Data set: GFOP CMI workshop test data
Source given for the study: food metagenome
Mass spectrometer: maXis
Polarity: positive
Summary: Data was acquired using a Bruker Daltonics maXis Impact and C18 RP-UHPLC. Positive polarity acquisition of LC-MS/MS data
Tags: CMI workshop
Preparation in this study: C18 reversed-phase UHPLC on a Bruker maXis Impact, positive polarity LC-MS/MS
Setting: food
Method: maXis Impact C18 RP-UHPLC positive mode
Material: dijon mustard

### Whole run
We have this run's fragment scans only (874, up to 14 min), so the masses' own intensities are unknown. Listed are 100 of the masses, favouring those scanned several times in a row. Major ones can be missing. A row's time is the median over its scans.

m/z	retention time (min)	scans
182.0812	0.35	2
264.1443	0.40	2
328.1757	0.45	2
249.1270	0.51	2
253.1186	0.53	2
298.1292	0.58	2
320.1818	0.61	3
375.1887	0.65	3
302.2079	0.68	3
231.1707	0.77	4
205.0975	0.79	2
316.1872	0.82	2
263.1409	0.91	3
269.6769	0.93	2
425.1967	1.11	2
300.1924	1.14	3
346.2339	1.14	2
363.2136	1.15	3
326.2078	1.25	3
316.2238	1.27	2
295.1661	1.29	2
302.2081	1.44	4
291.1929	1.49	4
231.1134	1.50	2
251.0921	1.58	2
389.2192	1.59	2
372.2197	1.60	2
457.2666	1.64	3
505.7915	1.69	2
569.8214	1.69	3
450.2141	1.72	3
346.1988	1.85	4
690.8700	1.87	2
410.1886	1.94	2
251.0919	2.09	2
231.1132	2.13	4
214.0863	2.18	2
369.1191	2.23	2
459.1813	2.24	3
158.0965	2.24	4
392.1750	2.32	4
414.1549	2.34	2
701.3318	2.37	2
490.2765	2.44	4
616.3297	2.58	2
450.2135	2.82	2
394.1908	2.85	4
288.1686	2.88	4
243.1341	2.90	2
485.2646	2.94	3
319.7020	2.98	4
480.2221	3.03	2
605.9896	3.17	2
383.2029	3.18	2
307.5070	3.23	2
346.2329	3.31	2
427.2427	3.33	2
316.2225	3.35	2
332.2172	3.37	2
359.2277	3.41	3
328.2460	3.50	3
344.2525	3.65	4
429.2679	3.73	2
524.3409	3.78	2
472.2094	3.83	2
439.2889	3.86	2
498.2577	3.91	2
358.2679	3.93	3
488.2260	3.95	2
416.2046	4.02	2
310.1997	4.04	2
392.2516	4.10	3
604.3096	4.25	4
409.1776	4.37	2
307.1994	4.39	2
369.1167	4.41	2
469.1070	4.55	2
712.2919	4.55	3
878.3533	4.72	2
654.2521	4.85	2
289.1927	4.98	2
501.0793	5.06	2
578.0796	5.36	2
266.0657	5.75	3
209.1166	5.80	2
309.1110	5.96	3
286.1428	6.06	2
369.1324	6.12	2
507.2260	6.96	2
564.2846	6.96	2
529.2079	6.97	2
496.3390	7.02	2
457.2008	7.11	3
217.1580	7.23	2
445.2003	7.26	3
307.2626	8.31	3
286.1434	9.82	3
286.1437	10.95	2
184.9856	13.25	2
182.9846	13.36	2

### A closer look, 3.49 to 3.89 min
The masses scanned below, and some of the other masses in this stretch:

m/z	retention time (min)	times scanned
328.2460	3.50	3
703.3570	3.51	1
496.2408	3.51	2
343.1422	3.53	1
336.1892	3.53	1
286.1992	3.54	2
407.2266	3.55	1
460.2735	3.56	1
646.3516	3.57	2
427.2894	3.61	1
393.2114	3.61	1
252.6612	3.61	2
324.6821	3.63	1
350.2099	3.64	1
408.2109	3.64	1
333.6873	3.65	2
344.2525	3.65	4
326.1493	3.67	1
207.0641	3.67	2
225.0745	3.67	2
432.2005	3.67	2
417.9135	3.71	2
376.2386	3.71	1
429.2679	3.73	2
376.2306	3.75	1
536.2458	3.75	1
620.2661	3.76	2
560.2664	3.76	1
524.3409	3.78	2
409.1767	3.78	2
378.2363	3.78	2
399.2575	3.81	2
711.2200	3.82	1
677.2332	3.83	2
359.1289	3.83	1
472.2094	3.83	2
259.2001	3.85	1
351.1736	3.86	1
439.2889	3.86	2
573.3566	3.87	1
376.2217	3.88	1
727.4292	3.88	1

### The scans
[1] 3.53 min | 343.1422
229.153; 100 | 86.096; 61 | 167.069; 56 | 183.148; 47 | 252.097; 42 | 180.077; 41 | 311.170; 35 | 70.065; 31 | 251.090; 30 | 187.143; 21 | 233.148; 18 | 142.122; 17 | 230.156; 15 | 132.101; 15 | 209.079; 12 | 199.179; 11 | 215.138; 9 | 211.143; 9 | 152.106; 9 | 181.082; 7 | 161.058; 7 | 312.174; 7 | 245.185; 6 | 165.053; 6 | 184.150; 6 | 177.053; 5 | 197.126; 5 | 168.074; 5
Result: Small ions: 86.096 C5H12N+, 70.065 C4H8N+. Commonly read as 86.096 (leucine or isoleucine immonium), 70.065 (proline immonium), though other structures fit.

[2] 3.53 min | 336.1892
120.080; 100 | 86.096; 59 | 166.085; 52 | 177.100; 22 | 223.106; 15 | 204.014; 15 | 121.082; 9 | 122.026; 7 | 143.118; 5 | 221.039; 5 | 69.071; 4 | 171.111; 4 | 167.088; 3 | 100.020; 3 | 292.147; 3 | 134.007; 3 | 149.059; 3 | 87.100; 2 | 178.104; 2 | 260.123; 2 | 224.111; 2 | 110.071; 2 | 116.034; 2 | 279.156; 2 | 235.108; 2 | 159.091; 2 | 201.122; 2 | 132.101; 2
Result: [M+H]+ of C17H25N3O4; a weak lead is Ile-Gly-Phe, CCC(C)C(N)C(=O)NCC(=O)NC(Cc1ccccc1)C(=O)O or something close to it. Likely class: Polypeptides.
Peaks:
m/z 223.106 C11H15N2O3+
m/z 177.100 C10H13N2O+
m/z 166.085 C9H12NO2+
m/z 143.118 C7H15N2O+
m/z 120.080 C8H10N+
m/z 86.096 C5H12N+
m/z 69.071 C5H9+

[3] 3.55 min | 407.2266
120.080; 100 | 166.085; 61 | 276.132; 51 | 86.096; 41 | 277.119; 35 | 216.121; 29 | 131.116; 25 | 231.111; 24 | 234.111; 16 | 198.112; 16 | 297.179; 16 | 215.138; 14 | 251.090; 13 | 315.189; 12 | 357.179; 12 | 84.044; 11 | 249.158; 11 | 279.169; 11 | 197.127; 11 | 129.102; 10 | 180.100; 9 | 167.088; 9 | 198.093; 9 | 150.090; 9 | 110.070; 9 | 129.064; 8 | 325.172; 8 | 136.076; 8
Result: Ion C20H31N4O5+, likely [M+H]+ of C20H30N4O5; structure open.
Possible structures for C20H30N4O5 [M+H]+ (probability):
Leu-Gln-Phe, CC(C)CC(N)C(=O)NC(CCC(N)=O)C(=O)NC(Cc1ccccc1)C(=O)O, p=7%
Ile-Gln-Phe, CCC(C)C(N)C(=O)NC(CCC(N)=O)C(=O)NC(Cc1ccccc1)C(=O)O, p=7%
not listed, p=86%
Peaks:
m/z 325.172 C16H25N2O5+ loss of C4H6N2
m/z 315.189 C15H27N2O5+ loss of C5H4N2
m/z 297.179 C15H25N2O4+
m/z 276.132 C14H18N3O3+
m/z 251.090 C13H15O5+
m/z 234.111 C13H16NO3+
m/z 215.138 C10H19N2O3+
m/z 198.112 C10H16NO3+
m/z 198.093 C13H12NO+
m/z 197.127 C10H17N2O2+
m/z 166.085 C9H12NO2+
m/z 150.090 C9H12NO+
m/z 136.076 C8H10NO+
m/z 131.116 C6H15N2O+
m/z 129.102 C6H13N2O+
m/z 129.064 C5H9N2O2+
m/z 120.080 C8H10N+
m/z 110.070 C5H8N3+
m/z 86.096 C5H12N+
m/z 84.044 C4H6NO+

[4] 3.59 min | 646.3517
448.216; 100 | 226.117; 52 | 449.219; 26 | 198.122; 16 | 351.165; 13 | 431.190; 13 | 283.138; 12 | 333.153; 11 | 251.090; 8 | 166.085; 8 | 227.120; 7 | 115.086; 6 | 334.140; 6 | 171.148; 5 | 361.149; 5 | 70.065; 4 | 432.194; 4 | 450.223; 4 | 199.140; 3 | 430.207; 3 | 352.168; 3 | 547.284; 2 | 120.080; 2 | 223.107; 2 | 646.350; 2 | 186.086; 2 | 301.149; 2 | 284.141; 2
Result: Likely CC(C)C(N)C(=O)NC(C(=O)N1CCCC1C(=O)NC(CCC(N)=O)C(=O)NCC(=O)NC(Cc1ccccc1)C(=O)O)C(C)C or a close isomer (C31H47N7O8, [M+H]+). Likely class: Polypeptides.
Peaks:
m/z 646.350 precursor
m/z 226.117 C10H16N3O3+
m/z 198.122 C9H16N3O2+
m/z 171.148 C9H19N2O+
m/z 115.086 C5H11N2O+

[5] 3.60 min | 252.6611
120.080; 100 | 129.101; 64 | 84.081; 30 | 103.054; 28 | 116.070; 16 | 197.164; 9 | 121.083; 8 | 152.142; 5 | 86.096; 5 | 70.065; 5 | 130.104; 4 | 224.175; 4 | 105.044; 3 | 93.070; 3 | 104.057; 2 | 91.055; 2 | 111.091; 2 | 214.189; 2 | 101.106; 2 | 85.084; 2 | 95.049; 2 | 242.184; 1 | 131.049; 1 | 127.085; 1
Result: Not annotated.

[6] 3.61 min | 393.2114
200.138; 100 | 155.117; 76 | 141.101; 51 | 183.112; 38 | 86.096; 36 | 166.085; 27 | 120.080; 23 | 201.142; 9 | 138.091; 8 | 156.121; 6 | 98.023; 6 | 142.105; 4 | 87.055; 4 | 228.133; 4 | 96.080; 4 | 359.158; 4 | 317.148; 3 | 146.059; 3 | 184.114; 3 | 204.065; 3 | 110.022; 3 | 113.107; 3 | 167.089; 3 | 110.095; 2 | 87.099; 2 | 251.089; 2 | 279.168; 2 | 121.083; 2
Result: Ion C19H29N4O5+, likely [M+H]+ of C19H28N4O5; structure open. Likely class: Polypeptides.
Possible structures for C19H28N4O5 [M+H]+ (probability):
Asn-Ile-Phe, CCC(C)C(NC(=O)C(N)CC(N)=O)C(=O)NC(Cc1ccccc1)C(=O)O, p=6%
Asn-Leu-Phe, CC(C)CC(NC(=O)C(N)CC(N)=O)C(=O)NC(Cc1ccccc1)C(=O)O, p=5%
not listed, p=89%
Peaks:
m/z 200.138 C9H18N3O2+
m/z 183.112 C9H15N2O2+
m/z 166.085 C9H12NO2+
m/z 155.117 C8H15N2O+
m/z 141.101 C7H13N2O+
m/z 138.091 C8H12NO+
m/z 120.080 C8H10N+
m/z 98.023 C4H4NO2+
m/z 86.096 C5H12N+

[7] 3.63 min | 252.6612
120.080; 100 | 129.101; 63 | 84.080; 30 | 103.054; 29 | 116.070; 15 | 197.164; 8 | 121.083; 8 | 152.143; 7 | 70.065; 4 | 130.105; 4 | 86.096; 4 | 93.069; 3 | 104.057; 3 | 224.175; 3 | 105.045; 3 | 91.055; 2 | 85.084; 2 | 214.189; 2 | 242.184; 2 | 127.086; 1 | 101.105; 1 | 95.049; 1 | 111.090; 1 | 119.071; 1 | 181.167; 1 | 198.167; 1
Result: No annotation.

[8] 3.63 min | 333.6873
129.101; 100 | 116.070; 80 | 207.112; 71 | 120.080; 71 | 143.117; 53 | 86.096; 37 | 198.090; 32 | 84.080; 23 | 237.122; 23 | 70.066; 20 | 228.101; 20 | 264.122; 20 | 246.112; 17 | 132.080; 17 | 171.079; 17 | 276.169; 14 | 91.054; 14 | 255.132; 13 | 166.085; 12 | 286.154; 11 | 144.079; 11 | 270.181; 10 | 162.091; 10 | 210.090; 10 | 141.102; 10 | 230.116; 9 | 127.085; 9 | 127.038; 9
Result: Small ions: 116.070 C5H10NO2+, 86.096 C5H12N+, 84.080 C5H10N+, 70.066 C4H8N+. Commonly read as 86.096 (leucine or isoleucine immonium), 84.080 (lysine or pipecolate immonium), 70.066 (proline immonium), though other structures fit.

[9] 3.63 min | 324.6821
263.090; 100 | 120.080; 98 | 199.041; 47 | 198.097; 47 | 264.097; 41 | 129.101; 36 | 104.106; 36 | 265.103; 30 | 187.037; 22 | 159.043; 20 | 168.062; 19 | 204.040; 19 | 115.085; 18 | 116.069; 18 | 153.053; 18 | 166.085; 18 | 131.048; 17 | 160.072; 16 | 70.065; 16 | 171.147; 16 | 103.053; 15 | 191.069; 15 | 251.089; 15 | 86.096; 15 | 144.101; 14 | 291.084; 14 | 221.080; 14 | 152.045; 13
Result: Small ions: 116.069 C5H10NO2+, 115.085 C5H11N2O+, 104.106 C5H14NO+, 86.096 C5H12N+, 70.065 C4H8N+. Commonly read as 104.106 (choline), 70.065 (proline immonium), though other structures fit.

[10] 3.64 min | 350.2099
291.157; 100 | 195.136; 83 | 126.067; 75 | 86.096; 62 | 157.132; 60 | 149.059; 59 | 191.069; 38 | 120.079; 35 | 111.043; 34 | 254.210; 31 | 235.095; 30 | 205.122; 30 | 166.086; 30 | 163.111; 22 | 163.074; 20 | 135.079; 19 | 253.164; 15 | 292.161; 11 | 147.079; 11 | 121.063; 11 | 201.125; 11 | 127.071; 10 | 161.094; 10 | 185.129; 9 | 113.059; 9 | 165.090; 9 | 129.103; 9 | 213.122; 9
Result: Small ions: 86.096 C5H12N+. Commonly read as 86.096 (leucine or isoleucine immonium), though other structures fit. Candidate ion formulas, none certain: C16H33NO5P+ 0.32.

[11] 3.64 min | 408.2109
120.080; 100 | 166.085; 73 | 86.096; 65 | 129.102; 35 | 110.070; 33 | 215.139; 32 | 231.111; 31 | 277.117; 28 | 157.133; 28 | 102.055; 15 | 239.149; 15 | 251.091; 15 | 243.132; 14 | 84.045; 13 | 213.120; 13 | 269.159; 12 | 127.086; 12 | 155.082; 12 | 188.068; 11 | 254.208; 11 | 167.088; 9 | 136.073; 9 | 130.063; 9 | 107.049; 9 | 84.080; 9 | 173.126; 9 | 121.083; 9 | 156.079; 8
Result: Ion C20H30N3O6+, likely [M+H]+ of C20H29N3O6; structure open.
Possible structures for C20H29N3O6 [M+H]+ (probability):
Leu-Glu-Phe, CC(C)CC(N)C(=O)NC(CCC(=O)O)C(=O)NC(Cc1ccccc1)C(=O)O, p=9%
Glu-Leu-Phe, CC(C)CC(NC(=O)C(N)CCC(=O)O)C(=O)NC(Cc1ccccc1)C(=O)O, p=7%
Glu-Ile-Phe, CCC(C)C(NC(=O)C(N)CCC(=O)O)C(=O)NC(Cc1ccccc1)C(=O)O, p=5%
Ile-Glu-Phe, CCC(C)C(N)C(=O)NC(CCC(=O)O)C(=O)NC(Cc1ccccc1)C(=O)O, p=3%
not listed, p=76%
Peaks:
m/z 277.117 C14H17N2O4+
m/z 251.091 C13H15O5+
m/z 243.132 C11H19N2O4+
m/z 239.149 C10H23O6+
m/z 231.111 C13H15N2O2+
m/z 215.139 C10H19N2O3+
m/z 166.085 C9H12NO2+
m/z 157.133 C8H17N2O+
m/z 156.079 C11H10N+
m/z 155.082 C7H11N2O2+
m/z 130.063 C9H8N+
m/z 129.102 C6H13N2O+
m/z 127.086 C6H11N2O+
m/z 120.080 C8H10N+
m/z 110.070 C5H8N3+
m/z 107.049 C7H7O+
m/z 102.055 C4H8NO2+
m/z 86.096 C5H12N+
m/z 84.080 C5H10N+
m/z 84.045 C4H6NO+

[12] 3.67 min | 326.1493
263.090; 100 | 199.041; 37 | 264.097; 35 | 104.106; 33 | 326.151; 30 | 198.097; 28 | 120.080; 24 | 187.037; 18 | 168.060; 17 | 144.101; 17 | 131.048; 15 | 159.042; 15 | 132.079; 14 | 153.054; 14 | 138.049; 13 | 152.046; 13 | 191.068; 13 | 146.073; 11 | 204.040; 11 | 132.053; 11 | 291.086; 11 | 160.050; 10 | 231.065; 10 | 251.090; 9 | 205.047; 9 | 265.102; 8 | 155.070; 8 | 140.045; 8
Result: Small ions: 104.106 C5H14NO+. Commonly read as 104.106 (choline), though other structures fit.

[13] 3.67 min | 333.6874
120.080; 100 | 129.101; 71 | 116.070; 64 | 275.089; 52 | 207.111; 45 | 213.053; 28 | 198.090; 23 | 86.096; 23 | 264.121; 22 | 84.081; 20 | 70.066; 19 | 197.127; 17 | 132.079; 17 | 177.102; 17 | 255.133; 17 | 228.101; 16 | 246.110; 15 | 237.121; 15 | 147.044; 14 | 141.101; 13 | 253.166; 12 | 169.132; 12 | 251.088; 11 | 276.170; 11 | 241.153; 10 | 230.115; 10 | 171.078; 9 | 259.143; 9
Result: Small ions: 116.070 C5H10NO2+, 86.096 C5H12N+, 84.081 C5H10N+, 70.066 C4H8N+. Commonly read as 86.096 (leucine or isoleucine immonium), 84.081 (lysine or pipecolate immonium), 70.066 (proline immonium), though other structures fit.

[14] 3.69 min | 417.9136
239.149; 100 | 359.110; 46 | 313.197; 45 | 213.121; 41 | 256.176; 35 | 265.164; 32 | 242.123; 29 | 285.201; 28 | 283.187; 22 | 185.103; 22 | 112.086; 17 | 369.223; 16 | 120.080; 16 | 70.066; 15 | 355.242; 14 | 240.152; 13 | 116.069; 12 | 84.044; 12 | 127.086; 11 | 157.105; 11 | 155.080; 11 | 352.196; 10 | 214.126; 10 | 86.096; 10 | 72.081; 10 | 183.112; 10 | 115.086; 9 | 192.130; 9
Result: Small ions: 116.069 C5H10NO2+, 115.086 C5H11N2O+, 86.096 C5H12N+, 72.081 C4H10N+, 70.066 C4H8N+.

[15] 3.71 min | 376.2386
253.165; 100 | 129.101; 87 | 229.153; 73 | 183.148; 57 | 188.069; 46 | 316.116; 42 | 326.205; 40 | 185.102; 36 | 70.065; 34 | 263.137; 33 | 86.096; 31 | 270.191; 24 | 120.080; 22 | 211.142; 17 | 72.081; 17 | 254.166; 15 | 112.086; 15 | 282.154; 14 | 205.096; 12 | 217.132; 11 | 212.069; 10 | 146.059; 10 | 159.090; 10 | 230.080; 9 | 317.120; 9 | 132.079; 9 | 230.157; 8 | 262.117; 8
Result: Small ions: 86.096 C5H12N+, 72.081 C4H10N+, 70.065 C4H8N+. Commonly read as 70.065 (proline immonium), though other structures fit.

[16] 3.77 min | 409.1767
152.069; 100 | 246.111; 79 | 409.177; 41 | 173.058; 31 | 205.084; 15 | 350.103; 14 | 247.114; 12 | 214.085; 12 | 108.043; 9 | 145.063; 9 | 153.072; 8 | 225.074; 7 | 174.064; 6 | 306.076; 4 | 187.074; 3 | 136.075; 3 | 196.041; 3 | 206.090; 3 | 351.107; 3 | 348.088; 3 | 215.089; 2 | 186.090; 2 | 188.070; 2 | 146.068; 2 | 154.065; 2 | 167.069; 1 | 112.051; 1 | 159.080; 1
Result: Mass differences fit C3H9N to 350.103. Candidate ion formulas, none certain: C23H25N2O5+ 0.17.

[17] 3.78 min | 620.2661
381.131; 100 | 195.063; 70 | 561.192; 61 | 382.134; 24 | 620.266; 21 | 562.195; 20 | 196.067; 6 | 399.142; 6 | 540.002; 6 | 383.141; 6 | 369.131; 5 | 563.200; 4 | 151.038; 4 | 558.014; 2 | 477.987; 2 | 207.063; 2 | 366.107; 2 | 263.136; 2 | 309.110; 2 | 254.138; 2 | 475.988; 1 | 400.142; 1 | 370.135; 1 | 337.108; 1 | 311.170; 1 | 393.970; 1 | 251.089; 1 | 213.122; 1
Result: Mass differences fit C3H9N to 561.192. Candidate ion formulas, none certain: C38H38NO7+ 0.11; C31H42NO12+ 0.09.

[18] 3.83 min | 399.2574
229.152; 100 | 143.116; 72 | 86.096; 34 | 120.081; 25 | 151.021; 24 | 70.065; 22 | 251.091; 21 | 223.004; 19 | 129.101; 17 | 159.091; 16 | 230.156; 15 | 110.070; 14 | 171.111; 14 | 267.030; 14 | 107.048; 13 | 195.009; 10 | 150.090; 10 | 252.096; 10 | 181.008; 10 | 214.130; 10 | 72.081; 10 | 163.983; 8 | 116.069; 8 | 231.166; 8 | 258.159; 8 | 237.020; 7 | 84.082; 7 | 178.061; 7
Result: Tentative composition C19H35N4O5+.
Possible structures for C19H34N4O5 [M+H]+ (probability):
CCC(C)C(NC(=O)C1CCCN1C(=O)C(NC(=O)C(C)N)C(C)C)C(=O)O, p=15%
not listed, p=85%
Peaks:
m/z 229.152 C11H21N2O3+
m/z 178.061 C8H8N3O2+
m/z 171.111 C8H15N2O2+
m/z 159.091 C10H11N2+
m/z 143.116 C7H15N2O+
m/z 129.101 C6H13N2O+
m/z 120.081 C8H10N+
m/z 110.070 C5H8N3+
m/z 107.048 C7H7O+
m/z 86.096 C5H12N+
m/z 84.082 C5H10N+
m/z 72.081 C4H10N+
m/z 70.065 C4H8N+

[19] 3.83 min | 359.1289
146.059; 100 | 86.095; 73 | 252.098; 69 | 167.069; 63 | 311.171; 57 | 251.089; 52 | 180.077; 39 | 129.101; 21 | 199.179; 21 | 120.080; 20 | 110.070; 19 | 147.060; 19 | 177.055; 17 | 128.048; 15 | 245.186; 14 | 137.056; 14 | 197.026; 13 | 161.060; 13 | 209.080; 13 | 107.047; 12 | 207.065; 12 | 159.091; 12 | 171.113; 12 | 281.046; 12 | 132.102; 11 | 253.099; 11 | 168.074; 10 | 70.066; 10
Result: Small ions: 86.095 C5H12N+, 70.066 C4H8N+. Commonly read as 86.095 (leucine or isoleucine immonium), though other structures fit.

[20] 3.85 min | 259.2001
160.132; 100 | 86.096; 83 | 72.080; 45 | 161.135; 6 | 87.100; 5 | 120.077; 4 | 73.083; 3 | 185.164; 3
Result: Candidate ion formulas, none certain: C13H27N2O3+ 0.62. If right, neutral C13H26N2O3, [M+H]+. If C13H27N2O3+: assigned product ions: 160.132 C8H18NO2+, 86.096 C5H12N+, 72.080 C4H10N+.

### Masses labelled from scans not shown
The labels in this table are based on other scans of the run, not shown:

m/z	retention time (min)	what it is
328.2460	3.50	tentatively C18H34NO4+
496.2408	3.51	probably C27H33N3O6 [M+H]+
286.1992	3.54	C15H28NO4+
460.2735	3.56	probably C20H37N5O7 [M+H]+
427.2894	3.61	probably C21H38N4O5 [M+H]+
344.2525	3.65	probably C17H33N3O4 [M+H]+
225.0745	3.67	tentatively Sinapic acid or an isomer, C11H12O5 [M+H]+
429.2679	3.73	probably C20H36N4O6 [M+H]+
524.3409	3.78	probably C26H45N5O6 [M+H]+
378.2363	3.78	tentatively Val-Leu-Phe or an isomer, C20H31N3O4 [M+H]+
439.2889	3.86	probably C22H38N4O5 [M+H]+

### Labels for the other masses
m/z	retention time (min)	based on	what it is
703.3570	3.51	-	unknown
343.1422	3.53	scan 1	unknown
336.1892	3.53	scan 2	tentatively Ile-Gly-Phe or an isomer, C17H25N3O4 [M+H]+
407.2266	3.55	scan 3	probably C20H30N4O5 [M+H]+
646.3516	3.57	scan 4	likely CC(C)C(N)C(=O)NC(C(=O)N1CCCC1C(=O)NC(CCC(N)=O)C(=O)NCC(=O)NC(Cc1ccccc1)C(=O)O)C(C)C or an isomer, C31H47N7O8 [M+H]+
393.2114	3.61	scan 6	probably C19H28N4O5 [M+H]+
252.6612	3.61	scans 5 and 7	unknown
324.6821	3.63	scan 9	unknown
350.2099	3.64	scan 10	unknown
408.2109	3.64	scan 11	probably C20H29N3O6 [M+H]+
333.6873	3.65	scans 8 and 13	unknown
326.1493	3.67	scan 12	unknown
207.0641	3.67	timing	probably [M+H-H2O]+ of the molecule that gives 225.0745 (tentatively Sinapic acid or an isomer)
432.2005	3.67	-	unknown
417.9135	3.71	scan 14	unknown
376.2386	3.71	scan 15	unknown
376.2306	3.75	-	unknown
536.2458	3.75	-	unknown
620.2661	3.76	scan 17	unknown
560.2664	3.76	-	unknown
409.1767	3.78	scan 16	unknown
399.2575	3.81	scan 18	tentatively C19H35N4O5+
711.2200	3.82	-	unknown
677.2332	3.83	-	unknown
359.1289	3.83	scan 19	unknown
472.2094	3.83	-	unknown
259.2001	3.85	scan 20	unknown
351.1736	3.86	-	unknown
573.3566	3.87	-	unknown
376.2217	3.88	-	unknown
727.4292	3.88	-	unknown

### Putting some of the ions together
- At 3.67 min, 2 masses probably come from one molecule, tentatively Sinapic acid or an isomer (C11H12O5): 225.0745 [M+H]+ and 207.0641 [M+H-H2O]+.